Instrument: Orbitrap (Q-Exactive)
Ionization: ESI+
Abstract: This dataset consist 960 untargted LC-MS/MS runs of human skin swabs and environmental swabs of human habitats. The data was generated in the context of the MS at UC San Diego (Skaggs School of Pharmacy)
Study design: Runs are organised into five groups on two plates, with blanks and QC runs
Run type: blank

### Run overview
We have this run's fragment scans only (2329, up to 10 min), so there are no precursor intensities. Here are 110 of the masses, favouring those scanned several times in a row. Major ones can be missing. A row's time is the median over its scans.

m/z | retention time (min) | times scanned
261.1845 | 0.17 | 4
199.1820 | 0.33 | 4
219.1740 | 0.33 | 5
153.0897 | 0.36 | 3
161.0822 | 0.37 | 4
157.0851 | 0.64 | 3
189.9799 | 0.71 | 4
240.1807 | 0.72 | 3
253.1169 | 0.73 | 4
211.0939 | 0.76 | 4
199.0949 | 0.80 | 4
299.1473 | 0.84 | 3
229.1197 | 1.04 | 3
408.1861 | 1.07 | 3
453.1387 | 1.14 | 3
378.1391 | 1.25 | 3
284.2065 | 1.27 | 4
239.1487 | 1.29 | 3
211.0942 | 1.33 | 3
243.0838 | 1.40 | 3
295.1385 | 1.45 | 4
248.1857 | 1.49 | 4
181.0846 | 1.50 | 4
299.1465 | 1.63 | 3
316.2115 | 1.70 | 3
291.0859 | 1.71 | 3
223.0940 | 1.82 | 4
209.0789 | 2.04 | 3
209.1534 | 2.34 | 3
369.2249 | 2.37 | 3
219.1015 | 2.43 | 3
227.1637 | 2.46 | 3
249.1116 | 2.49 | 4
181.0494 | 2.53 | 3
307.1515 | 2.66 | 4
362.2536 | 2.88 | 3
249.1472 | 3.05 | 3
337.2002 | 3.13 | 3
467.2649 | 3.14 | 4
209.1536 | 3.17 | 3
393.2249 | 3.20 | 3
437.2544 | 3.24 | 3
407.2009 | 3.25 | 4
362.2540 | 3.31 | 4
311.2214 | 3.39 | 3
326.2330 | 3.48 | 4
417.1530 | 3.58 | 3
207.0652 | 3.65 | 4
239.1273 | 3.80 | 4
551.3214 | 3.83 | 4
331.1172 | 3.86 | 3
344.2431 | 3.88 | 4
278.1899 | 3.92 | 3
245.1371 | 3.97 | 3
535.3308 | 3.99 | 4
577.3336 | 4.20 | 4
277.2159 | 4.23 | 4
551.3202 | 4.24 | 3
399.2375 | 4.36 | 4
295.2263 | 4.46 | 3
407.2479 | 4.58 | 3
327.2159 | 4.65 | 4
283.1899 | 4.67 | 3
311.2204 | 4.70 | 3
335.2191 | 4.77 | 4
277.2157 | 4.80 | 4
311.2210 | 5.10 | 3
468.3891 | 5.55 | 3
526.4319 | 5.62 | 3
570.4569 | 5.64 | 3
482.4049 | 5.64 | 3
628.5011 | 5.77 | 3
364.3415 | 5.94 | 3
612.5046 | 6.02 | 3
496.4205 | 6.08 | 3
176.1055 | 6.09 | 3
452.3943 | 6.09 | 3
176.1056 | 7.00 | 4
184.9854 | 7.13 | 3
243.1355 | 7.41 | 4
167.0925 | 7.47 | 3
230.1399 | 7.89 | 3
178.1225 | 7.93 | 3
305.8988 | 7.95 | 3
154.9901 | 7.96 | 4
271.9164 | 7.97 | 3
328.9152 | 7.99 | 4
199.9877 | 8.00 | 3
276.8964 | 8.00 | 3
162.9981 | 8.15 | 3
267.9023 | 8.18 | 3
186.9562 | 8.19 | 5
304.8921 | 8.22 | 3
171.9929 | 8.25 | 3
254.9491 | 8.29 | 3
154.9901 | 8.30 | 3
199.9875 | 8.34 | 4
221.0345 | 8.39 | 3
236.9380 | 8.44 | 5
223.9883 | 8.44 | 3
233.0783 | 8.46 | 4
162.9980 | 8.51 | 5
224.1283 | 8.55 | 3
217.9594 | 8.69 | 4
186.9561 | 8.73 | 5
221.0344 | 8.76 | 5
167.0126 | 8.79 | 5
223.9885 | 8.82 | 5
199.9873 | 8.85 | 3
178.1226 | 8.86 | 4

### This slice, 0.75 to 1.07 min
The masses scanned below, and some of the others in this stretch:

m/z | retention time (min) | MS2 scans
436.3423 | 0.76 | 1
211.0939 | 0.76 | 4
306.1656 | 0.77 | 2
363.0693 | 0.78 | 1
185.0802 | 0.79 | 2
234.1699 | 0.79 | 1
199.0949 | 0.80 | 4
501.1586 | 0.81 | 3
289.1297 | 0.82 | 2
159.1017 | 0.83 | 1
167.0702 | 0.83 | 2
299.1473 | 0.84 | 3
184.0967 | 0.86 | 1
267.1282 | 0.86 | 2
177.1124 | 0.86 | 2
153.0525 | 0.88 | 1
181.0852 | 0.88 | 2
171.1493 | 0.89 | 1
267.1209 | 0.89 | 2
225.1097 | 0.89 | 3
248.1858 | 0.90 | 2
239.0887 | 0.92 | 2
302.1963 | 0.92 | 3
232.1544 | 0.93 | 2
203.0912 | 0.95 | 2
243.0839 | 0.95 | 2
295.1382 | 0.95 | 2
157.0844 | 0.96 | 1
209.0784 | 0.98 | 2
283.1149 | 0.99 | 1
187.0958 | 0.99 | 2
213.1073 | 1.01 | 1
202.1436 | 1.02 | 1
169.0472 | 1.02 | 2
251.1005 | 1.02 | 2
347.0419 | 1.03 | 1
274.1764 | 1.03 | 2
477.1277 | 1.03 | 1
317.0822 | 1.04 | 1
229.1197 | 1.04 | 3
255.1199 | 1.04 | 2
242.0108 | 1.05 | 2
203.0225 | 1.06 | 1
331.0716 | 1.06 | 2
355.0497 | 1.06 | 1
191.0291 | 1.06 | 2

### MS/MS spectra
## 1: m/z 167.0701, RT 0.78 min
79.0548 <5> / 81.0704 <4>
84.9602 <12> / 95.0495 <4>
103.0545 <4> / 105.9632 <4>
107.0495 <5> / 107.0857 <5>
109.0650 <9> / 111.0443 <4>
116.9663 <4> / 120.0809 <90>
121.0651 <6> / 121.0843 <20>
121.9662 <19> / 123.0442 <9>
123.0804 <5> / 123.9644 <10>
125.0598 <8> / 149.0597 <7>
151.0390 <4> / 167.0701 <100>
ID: By mass alone: 125.0598 C7H9O2+, 123.0442 C7H7O2+, 121.0651 C8H9O+, 109.0650 C7H9O+, 107.0857 C8H11+, 107.0495 C7H7O+, 79.0548 C6H7+. Formula: undetermined. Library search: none.

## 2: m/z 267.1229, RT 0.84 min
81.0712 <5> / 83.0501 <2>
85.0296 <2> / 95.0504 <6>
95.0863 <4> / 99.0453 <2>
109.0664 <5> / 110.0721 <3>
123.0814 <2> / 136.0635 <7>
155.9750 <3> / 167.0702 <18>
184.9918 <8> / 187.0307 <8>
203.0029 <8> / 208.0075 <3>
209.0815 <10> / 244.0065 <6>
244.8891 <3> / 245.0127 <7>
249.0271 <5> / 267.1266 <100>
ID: By mass alone: 95.0863 C7H11+. Formula: undetermined. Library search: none.

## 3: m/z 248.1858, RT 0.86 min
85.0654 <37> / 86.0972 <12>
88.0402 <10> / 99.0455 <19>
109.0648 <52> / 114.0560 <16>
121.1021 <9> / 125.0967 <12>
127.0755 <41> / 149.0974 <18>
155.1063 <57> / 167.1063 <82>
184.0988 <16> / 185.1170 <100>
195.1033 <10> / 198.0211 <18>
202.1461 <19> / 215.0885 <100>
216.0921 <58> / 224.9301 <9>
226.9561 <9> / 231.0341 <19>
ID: C12H26NO4+; most likely C12H22O4 as [M+NH4]+. No structure assigned.
Annotated peaks:
85.0654 C5H9O+
109.0648 C7H9O+
127.0755 C7H11O2+
155.1063 C9H15O2+
167.1063 C10H15O2+
185.1170 C10H17O3+

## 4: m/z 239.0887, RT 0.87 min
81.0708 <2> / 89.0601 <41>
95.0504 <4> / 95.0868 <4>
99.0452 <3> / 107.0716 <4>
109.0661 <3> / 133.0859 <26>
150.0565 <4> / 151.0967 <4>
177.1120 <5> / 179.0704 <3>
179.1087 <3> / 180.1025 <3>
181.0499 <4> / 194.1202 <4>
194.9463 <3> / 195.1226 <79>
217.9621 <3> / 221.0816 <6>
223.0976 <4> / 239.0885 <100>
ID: Tentative composition C10H16NaO5+. A better scan would help confirm this.

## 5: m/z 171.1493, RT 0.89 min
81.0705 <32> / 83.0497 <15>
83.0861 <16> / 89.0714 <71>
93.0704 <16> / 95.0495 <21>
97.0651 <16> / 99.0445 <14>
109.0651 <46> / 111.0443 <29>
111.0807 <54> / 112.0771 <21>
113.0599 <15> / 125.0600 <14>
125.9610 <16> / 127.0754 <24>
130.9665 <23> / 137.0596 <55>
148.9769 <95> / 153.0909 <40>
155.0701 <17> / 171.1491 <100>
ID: Tentative composition C9H19N2O+. A better scan would help confirm this. Some main peaks are unassigned, so the spectrum may be mixed.

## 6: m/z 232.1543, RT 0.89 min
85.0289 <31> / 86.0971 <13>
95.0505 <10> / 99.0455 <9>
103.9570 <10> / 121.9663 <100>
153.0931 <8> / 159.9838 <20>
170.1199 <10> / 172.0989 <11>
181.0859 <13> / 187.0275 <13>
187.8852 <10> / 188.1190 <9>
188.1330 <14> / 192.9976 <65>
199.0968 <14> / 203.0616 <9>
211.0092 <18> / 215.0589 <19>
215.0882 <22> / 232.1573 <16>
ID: Tentative composition C11H22NO4+. Some main peaks are unassigned, so the spectrum may be mixed.

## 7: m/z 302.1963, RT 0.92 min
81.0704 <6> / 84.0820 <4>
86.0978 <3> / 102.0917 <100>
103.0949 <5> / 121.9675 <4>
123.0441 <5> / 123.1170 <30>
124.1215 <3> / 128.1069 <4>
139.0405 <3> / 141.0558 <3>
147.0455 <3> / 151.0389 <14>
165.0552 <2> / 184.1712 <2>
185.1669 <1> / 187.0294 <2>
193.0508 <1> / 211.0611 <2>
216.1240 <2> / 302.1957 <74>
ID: Tentatively CC1(C)CC(OC(=O)CCC(=O)O)CC(C)(C)N1CCO (C15H27NO5, [M+H]+).
Candidates for C15H27NO5 [M+H]+, with the chance of each:
CC1(C)CC(OC(=O)CCC(=O)O)CC(C)(C)N1CCO, p=0.64
CC1(C)CC(O)CC(C)(C)N1CCOC(=O)CCC(=O)O, p=0.05
CCON1C(C)(C)CC(OC(=O)CCC(=O)O)CC1(C)C, p=0.04
CC(O)N1C(C)(C)CC(OC(=O)CCC(=O)O)CC1(C)C, p=0.03
other, p=0.24
Annotated peaks:
81.0704 C6H9+
102.0917 C5H12NO+
123.0441 C7H7O2+
123.1170 C9H15+
128.1069 C7H14NO+
151.0389 C8H7O3+
302.1957 C15H28NO5+ (precursor)

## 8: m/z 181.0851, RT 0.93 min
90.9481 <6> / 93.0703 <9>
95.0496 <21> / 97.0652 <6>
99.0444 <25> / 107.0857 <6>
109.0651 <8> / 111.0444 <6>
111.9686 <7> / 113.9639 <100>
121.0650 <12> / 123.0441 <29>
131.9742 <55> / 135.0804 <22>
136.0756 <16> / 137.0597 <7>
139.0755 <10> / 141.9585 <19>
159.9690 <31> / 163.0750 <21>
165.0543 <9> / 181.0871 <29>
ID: Tentative composition C10H13O3+. Some main peaks are unassigned, so the spectrum may be mixed.

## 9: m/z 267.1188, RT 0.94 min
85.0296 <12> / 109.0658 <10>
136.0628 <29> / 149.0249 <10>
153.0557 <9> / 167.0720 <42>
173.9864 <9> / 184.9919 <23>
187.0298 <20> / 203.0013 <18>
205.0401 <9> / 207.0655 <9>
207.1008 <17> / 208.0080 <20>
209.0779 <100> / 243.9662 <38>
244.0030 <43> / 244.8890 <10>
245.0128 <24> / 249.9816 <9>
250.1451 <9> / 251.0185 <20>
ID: Tentative composition C12H20NaO5+. A better scan would help confirm this.

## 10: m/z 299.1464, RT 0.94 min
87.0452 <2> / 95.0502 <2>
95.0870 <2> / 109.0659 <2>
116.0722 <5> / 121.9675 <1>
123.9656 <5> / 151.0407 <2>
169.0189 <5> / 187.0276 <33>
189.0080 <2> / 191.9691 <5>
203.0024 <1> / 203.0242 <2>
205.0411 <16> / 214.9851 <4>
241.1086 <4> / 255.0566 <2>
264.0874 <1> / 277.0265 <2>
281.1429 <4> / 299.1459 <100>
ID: Tentative composition C13H24NaO6+. A better scan would help confirm this.

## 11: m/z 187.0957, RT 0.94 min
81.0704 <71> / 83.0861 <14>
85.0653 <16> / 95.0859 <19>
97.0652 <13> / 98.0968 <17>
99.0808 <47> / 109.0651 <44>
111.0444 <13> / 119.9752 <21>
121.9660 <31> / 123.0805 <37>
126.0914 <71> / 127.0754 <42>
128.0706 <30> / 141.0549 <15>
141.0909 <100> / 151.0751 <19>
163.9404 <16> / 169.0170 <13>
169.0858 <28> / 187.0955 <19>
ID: Tentative composition C9H15O4+. A better scan would help confirm this.
Annotated peaks:
81.0704 C6H9+
83.0861 C6H11+
85.0653 C5H9O+
95.0859 C7H11+
97.0652 C6H9O+
99.0808 C6H11O+
109.0651 C7H9O+
111.0444 C6H7O2+
127.0754 C7H11O2+
141.0549 C7H9O3+
141.0909 C8H13O2+
151.0751 C9H11O2+
169.0858 C9H13O3+
187.0955 C9H15O4+ (precursor)

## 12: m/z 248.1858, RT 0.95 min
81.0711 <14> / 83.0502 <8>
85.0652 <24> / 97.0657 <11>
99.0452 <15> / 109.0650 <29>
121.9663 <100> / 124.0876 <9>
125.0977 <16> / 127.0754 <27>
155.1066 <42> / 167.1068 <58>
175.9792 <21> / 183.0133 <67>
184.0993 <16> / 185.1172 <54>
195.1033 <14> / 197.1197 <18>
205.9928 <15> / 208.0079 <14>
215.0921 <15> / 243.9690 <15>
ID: Tentative composition C12H26NO4+. A better scan would help confirm this. Some main peaks are unassigned, so the spectrum may be mixed.

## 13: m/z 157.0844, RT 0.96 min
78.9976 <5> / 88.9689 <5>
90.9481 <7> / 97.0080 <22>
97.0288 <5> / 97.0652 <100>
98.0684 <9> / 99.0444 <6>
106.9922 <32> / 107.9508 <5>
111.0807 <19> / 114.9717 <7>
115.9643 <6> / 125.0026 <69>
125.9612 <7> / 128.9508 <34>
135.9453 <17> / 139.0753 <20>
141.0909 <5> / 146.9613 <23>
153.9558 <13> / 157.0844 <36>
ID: By mass alone: 141.0909 C8H13O2+, 111.0807 C7H11O+, 99.0444 C5H7O2+, 97.0652 C6H9O+. Formula: undetermined. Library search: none.

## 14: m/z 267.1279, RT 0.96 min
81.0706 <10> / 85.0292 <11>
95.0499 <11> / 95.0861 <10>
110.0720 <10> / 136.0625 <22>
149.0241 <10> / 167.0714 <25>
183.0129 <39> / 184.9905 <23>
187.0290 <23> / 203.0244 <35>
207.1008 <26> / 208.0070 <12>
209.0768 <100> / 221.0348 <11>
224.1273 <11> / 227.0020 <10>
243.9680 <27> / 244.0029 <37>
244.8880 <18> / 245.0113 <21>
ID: By mass alone: 95.0861 C7H11+, 95.0499 C6H7O+, 81.0706 C6H9+. Formula: undetermined. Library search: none.

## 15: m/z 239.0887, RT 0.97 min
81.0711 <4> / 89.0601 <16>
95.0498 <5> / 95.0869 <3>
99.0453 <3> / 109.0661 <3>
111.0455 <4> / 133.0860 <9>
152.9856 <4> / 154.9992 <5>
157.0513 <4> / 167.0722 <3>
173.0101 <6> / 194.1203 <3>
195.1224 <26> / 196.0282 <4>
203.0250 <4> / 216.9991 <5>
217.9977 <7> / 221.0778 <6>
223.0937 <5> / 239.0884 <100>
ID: Tentative composition C10H16NaO5+.

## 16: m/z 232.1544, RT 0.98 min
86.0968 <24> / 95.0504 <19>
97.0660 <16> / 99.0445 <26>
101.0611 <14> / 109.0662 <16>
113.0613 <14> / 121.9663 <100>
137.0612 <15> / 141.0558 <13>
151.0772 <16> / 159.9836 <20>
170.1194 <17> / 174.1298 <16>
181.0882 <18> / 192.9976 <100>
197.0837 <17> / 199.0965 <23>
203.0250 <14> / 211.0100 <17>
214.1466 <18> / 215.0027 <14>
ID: The ion is C11H22NO4+. A better scan would help confirm this. Some main peaks are unassigned, so the spectrum may be mixed.

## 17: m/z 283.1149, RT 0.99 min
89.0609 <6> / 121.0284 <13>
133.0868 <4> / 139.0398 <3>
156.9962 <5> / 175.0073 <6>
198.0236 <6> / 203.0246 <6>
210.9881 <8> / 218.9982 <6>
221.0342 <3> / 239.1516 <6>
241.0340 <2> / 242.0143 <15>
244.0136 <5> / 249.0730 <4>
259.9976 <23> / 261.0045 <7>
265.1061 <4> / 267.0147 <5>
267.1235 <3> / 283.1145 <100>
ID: Tentative composition C12H20NaO6+.

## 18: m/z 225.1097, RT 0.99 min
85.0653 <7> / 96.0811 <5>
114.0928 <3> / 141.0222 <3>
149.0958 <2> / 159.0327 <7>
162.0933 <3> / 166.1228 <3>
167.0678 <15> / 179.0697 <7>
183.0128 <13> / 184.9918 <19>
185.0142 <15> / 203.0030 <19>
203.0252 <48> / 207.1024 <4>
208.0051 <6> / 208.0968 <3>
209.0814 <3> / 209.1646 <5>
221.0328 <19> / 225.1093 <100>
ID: Tentative composition C10H18NaO4+.

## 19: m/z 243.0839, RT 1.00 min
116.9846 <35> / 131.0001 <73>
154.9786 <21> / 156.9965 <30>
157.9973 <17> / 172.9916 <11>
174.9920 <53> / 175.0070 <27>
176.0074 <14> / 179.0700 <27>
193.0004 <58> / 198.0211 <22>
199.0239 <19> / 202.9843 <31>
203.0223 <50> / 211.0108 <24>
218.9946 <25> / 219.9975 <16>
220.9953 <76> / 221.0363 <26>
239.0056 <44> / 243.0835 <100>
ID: The ion is C9H16NaO6+. Another ion of the same compound would help confirm this. Some main peaks are unassigned, so the spectrum may be mixed.

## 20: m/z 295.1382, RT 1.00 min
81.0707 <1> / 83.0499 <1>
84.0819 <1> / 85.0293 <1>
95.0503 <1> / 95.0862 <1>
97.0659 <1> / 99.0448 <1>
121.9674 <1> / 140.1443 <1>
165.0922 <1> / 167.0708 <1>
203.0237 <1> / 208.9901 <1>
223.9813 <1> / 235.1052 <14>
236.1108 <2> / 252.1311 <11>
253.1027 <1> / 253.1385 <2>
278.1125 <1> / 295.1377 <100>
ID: Tentative composition C12H23O8+. Another ion of the same compound would help confirm this.

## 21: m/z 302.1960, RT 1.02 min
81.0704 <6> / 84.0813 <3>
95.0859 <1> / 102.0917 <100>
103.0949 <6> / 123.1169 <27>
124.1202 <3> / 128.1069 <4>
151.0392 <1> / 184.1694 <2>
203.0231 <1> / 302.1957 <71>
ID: Tentatively CC1(C)CC(OC(=O)CCC(=O)O)CC(C)(C)N1CCO (C15H27NO5, [M+H]+).
Candidates for C15H27NO5 [M+H]+, with the chance of each:
CC1(C)CC(OC(=O)CCC(=O)O)CC(C)(C)N1CCO, p=0.66
CC1(C)CC(O)CC(C)(C)N1CCOC(=O)CCC(=O)O, p=0.05
CCON1C(C)(C)CC(OC(=O)CCC(=O)O)CC1(C)C, p=0.04
CC(O)N1C(C)(C)CC(OC(=O)CCC(=O)O)CC1(C)C, p=0.03
other, p=0.22
Annotated peaks:
81.0704 C6H9+
102.0917 C5H12NO+
123.1169 C9H15+
128.1069 C7H14NO+
302.1957 C15H28NO5+ (precursor)

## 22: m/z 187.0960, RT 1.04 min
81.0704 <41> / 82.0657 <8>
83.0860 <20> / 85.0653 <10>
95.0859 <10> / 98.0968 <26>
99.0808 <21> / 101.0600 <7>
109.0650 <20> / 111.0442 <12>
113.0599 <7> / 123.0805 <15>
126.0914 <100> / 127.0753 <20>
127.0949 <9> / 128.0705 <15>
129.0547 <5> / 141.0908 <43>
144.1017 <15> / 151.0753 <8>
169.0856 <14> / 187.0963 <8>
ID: C9H15O4+; most likely C9H14O4 as [M+H]+. No structure assigned.
Annotated peaks:
81.0704 C6H9+
83.0860 C6H11+
85.0653 C5H9O+
95.0859 C7H11+
99.0808 C6H11O+
101.0600 C5H9O2+
109.0650 C7H9O+
111.0442 C6H7O2+
113.0599 C6H9O2+
127.0753 C7H11O2+
129.0547 C6H9O3+
141.0908 C8H13O2+
151.0753 C9H11O2+
169.0856 C9H13O3+
187.0963 C9H15O4+ (precursor)

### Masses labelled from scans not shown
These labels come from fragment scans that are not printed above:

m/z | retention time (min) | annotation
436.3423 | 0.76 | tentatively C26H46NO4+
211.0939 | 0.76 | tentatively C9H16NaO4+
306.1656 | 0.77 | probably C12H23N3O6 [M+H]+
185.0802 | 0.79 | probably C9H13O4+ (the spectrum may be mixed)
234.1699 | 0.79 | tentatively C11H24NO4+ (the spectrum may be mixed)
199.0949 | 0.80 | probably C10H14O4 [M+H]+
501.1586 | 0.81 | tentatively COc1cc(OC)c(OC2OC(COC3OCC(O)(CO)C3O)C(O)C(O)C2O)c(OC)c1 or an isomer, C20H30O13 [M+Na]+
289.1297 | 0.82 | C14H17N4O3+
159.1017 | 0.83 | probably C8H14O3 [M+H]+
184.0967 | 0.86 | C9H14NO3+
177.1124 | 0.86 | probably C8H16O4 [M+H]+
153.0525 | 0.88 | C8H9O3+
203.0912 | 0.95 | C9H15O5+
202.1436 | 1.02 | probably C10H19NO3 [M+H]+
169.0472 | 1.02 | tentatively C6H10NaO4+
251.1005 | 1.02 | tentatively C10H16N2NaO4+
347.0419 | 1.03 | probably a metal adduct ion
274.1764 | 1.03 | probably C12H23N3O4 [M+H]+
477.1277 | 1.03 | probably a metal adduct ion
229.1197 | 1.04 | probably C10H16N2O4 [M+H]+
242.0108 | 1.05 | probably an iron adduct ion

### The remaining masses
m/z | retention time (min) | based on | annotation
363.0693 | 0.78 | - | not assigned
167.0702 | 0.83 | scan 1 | not assigned
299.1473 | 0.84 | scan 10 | tentatively C13H24NaO6+
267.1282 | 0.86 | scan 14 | not assigned
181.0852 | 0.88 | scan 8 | tentatively C10H13O3+ (the spectrum may be mixed)
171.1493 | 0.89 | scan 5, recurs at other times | tentatively C9H19N2O+ (the spectrum may be mixed) (perhaps background, or a peak's tail)
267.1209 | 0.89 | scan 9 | tentatively C12H20NaO5+
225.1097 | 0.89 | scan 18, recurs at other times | tentatively C10H18NaO4+ (perhaps background, or a peak's tail)
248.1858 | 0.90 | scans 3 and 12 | probably C12H22O4 [M+NH4]+
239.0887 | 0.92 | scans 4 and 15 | tentatively C10H16NaO5+
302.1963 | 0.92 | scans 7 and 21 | tentatively CC1(C)CC(OC(=O)CCC(=O)O)CC(C)(C)N1CCO, C15H27NO5 [M+H]+, usually a lab contaminant
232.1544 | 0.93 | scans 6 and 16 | tentatively C11H22NO4+ (the spectrum may be mixed)
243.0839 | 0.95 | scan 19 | probably C9H16NaO6+ (the spectrum may be mixed)
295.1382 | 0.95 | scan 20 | tentatively C12H23O8+
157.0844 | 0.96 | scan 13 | not assigned
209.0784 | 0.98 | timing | probably [M+Na]+ of the molecule that gives 187.0958 (C9H14O4)
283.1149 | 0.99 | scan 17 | tentatively C12H20NaO6+
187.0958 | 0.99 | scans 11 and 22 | probably C9H14O4 [M+H]+
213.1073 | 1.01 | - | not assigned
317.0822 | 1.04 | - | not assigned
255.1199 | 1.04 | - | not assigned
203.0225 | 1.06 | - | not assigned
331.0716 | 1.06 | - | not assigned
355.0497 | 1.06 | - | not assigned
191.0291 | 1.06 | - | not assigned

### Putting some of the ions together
- At 0.99 min, 2 masses probably come from one molecule, C9H14O4: 187.0958 [M+H]+ and 209.0784 [M+Na]+.